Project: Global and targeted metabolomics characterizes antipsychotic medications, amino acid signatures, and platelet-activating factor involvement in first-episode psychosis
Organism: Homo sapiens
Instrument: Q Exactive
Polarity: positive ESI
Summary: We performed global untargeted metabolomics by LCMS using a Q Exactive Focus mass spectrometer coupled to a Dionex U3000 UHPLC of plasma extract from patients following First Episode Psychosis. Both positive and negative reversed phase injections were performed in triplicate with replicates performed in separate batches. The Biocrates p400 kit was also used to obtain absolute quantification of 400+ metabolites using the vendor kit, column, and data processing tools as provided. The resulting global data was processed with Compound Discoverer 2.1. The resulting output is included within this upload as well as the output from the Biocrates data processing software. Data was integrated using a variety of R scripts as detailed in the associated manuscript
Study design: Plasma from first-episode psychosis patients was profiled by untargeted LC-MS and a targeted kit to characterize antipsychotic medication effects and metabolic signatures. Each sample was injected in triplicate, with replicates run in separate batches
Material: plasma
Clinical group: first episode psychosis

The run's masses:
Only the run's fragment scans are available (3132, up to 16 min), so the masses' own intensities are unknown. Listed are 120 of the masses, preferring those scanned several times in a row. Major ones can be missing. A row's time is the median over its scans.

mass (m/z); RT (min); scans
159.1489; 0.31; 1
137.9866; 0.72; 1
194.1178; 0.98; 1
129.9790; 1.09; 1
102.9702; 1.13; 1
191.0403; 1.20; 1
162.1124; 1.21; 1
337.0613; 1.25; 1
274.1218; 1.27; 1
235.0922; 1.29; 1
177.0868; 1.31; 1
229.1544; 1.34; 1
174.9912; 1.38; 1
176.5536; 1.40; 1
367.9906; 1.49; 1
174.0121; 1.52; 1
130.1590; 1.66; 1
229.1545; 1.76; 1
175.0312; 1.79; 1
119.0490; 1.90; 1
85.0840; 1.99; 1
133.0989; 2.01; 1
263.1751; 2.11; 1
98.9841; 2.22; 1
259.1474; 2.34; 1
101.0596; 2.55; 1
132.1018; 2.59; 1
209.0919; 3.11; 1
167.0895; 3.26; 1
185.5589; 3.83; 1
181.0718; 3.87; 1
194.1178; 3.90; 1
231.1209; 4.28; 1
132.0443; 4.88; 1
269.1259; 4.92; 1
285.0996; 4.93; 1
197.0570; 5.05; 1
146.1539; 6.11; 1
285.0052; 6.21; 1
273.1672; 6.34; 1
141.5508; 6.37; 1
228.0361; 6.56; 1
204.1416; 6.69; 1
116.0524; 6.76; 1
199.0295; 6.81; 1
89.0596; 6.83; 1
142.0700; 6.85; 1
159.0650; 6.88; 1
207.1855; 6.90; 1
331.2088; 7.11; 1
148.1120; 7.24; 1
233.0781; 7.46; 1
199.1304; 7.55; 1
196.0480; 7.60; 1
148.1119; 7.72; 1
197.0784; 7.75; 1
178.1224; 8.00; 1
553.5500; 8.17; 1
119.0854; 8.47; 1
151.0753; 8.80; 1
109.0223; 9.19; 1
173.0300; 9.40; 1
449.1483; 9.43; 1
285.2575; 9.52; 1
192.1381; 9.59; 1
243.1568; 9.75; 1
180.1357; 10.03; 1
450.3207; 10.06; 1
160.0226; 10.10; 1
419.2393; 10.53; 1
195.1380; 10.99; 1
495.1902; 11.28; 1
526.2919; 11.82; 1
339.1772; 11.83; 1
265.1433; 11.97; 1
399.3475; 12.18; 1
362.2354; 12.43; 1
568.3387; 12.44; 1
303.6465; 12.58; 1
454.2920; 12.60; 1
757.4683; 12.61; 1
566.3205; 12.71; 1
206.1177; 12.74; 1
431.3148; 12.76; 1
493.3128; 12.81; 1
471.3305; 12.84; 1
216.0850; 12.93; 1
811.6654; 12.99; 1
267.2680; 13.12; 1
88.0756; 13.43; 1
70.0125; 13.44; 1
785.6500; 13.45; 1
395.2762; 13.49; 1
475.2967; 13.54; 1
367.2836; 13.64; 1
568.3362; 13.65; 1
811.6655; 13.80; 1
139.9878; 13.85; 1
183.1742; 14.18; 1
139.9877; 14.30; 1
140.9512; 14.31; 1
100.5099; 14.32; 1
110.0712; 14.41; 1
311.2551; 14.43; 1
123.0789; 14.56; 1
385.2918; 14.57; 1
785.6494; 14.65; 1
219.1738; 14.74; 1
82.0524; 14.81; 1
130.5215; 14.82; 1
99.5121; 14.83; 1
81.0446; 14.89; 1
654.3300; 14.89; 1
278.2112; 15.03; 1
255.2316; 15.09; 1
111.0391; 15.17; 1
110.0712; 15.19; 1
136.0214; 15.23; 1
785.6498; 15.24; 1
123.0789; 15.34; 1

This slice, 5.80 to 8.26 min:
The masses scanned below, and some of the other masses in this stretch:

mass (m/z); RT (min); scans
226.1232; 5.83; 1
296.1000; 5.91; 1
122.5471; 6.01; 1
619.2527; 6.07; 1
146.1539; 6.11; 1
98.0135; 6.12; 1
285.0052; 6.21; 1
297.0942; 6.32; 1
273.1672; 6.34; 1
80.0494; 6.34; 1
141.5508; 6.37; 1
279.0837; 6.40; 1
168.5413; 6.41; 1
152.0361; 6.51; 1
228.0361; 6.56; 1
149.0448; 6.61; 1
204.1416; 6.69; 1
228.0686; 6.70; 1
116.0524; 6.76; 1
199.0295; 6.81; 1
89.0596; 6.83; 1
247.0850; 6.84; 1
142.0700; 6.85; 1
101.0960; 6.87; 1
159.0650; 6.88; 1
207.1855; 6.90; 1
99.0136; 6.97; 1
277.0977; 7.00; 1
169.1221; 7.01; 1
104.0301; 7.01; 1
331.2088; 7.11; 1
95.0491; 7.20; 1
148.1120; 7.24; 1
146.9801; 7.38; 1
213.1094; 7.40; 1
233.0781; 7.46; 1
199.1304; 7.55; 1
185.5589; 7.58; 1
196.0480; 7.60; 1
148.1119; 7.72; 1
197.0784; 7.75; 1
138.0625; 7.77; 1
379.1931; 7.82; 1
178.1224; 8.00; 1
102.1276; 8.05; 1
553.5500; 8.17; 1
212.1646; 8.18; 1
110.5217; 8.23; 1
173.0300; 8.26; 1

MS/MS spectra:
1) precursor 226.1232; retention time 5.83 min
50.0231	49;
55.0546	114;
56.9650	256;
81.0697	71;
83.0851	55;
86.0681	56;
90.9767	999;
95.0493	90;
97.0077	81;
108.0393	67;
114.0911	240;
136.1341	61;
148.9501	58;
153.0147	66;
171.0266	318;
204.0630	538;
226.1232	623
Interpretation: Tentative composition C10H21NNaOS+. Another ion of the same compound would help confirm this. Much of the strong signal is not assigned to this ion.

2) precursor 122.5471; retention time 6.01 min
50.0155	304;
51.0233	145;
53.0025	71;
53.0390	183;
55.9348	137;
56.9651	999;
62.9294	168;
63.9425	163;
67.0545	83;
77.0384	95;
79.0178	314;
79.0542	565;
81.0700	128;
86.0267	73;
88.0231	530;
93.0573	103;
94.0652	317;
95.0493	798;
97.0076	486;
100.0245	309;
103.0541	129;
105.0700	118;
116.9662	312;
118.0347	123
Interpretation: Not annotated.

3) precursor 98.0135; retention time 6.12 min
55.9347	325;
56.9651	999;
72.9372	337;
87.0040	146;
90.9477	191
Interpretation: Likely inorganic or metal-containing ion.

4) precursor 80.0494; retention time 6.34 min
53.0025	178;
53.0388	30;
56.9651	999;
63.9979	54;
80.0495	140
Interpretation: Tentative composition C5H6N+. This spectrum alone may not be enough to confirm it. Much of the strong signal is not assigned to this ion.

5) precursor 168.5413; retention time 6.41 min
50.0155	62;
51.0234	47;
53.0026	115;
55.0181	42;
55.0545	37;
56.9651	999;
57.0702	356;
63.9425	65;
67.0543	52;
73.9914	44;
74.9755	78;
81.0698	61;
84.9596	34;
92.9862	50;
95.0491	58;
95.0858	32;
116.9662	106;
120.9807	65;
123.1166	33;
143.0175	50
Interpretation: No annotation.

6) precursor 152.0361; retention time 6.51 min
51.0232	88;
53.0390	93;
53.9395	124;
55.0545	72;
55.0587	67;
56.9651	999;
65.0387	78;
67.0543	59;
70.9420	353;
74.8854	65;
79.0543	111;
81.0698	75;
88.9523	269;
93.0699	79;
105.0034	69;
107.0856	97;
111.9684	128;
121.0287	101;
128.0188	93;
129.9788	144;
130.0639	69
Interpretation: Fragments with one fitting formula: 65.0387 C5H5+, 55.0545 C4H7+, 53.0390 C4H5+, 51.0232 C4H3+.

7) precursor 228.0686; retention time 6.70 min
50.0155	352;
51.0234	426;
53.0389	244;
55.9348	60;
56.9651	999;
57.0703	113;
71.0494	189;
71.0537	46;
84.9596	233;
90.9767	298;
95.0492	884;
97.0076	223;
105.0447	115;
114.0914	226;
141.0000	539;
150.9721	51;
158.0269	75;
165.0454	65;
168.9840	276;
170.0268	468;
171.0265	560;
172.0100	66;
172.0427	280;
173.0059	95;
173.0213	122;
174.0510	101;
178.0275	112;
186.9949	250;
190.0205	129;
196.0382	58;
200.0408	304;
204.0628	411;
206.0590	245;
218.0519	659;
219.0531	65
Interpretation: Tentative composition C10H14NO3S+. This spectrum alone may not be enough to confirm it. Much of the strong signal is not assigned to this ion.

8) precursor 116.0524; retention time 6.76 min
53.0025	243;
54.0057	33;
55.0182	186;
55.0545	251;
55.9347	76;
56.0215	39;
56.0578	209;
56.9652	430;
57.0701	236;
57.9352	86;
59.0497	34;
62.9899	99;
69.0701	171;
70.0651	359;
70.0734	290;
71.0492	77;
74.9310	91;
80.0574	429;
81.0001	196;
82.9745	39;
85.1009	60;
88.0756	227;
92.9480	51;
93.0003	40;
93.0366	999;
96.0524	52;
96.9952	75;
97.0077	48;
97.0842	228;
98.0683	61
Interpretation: Tentative composition C5H10NS+. This spectrum alone may not be enough to confirm it.

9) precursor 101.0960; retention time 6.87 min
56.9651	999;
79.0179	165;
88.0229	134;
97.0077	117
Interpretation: Composition C6H13O+; not identified further. A better scan would help confirm this. Much of the strong signal is not assigned to this ion.

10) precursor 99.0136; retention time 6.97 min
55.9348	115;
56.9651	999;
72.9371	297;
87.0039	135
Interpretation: Likely inorganic or metal-containing ion.

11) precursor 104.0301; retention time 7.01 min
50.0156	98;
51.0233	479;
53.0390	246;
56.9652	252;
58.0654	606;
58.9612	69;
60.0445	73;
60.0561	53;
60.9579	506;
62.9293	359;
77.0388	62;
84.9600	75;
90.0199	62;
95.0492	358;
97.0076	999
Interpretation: No annotation.

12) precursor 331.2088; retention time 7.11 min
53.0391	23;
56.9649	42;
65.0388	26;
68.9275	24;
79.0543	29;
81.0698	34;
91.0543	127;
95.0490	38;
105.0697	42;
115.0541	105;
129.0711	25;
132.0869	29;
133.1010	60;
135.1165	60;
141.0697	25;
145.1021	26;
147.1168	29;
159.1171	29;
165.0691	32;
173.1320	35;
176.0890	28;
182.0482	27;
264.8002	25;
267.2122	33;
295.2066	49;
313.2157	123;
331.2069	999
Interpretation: Fragments with one fitting formula: 173.1320 C13H17+, 159.1171 C12H15+, 147.1168 C11H15+, 141.0697 C11H9+, 135.1165 C10H15+, 133.1010 C10H13+, 115.0541 C9H7+, 105.0697 C8H9+, 95.0490 C6H7O+, 91.0543 C7H7+, 81.0698 C6H9+, 79.0543 C6H7+, 65.0388 C5H5+, 53.0391 C4H5+.

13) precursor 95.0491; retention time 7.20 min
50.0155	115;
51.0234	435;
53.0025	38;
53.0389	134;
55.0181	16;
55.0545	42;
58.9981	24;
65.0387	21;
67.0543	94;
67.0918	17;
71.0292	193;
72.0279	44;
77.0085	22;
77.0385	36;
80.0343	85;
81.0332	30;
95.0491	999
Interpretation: Likely Phenol, Oc1ccccc1 (C6H6O, [M+H]+).
Peak assignments:
- 95.0491 = precursor
- 81.0332 = C5H5O+ loss of CH2
- 77.0385 = C6H5+ phenyl
- 67.0543 = C5H7+ loss of CO
- 65.0387 = C5H5+ loss of CH2O
- 53.0389 = C4H5+ loss of C2H2O
- 53.0025 = C3HO+ loss of C3H6
- 51.0234 = C4H3+ loss of C2H4O
- 50.0155 = C4H2+•
Ranked candidates for C6H6O [M+H]+:
- Phenol, Oc1ccccc1, p=74%
- something else, p=26%

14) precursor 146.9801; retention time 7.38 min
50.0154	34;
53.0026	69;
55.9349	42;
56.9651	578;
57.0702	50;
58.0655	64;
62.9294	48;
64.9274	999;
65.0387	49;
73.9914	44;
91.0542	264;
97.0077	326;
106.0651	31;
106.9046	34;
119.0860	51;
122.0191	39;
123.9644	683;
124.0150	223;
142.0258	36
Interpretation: Likely inorganic or metal-containing ion.

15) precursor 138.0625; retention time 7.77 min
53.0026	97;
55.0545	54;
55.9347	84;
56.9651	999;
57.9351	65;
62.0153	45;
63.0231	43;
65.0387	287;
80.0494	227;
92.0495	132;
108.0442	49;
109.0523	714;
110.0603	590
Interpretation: Not annotated.

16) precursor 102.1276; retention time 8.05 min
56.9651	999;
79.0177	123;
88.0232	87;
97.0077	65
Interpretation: Tentative composition C6H16N+. This spectrum alone may not be enough to confirm it. Much of the strong signal is not assigned to this ion.

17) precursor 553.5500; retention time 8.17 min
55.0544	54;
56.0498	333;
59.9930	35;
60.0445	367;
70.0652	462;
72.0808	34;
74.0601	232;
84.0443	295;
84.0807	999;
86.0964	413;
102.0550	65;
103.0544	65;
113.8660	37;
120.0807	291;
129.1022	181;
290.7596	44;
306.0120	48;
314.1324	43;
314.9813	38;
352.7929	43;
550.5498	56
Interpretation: Fragments with one fitting formula: 129.1022 C6H13N2O+, 120.0807 C8H10N+, 103.0544 C8H7+, 102.0550 C4H8NO2+, 86.0964 C5H12N+, 84.0807 C5H10N+, 84.0443 C4H6NO+, 74.0601 C3H8NO+, 70.0652 C4H8N+, 60.0445 C2H6NO+, 56.0498 C3H6N+, 55.0544 C4H7+.

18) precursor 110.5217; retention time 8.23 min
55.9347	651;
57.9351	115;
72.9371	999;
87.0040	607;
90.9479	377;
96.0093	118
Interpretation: Likely inorganic or metal-containing ion.

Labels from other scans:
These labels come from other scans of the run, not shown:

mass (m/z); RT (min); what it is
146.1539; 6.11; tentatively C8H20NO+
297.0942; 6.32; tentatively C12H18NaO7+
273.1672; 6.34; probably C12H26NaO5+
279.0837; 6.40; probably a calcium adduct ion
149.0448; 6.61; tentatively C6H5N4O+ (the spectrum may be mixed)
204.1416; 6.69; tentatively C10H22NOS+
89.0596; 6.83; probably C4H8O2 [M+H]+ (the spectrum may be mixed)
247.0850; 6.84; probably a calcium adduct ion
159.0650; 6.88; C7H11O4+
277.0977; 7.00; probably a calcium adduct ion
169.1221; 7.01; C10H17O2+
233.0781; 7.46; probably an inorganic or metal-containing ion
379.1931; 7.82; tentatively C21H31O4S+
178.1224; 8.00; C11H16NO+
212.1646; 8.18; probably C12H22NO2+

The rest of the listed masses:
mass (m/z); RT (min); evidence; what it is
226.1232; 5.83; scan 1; tentatively C10H21NNaOS+ (the spectrum may be mixed)
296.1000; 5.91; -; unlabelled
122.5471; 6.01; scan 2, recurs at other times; unlabelled (perhaps background, or a peak's tail)
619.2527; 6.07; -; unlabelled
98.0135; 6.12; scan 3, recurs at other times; probably an inorganic or metal-containing ion (perhaps background, or a peak's tail)
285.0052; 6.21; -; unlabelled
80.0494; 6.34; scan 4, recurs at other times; tentatively C5H6N+ (the spectrum may be mixed) (perhaps background, or a peak's tail)
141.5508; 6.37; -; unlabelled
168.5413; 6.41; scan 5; unlabelled
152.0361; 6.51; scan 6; unlabelled
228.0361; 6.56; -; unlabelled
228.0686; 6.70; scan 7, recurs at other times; tentatively C10H14NO3S+ (the spectrum may be mixed) (perhaps background, or a peak's tail)
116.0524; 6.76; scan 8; tentatively C5H10NS+
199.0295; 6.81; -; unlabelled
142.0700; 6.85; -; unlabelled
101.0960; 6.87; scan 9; probably C6H13O+ (the spectrum may be mixed)
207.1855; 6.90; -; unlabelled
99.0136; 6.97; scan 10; probably an inorganic or metal-containing ion
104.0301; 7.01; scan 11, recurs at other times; unlabelled (perhaps background, or a peak's tail)
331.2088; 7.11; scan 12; unlabelled
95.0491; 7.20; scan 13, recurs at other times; likely Phenol, C6H6O [M+H]+ (perhaps background, or a peak's tail)
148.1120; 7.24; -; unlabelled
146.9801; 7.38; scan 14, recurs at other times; probably an inorganic or metal-containing ion (perhaps background, or a peak's tail)
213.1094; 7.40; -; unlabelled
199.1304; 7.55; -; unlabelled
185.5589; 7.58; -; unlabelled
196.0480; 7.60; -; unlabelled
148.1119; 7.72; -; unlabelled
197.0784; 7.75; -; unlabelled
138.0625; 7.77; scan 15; unlabelled
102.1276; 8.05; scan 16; tentatively C6H16N+ (the spectrum may be mixed)
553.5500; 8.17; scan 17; unlabelled
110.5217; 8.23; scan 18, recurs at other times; probably an inorganic or metal-containing ion (perhaps background, or a peak's tail)
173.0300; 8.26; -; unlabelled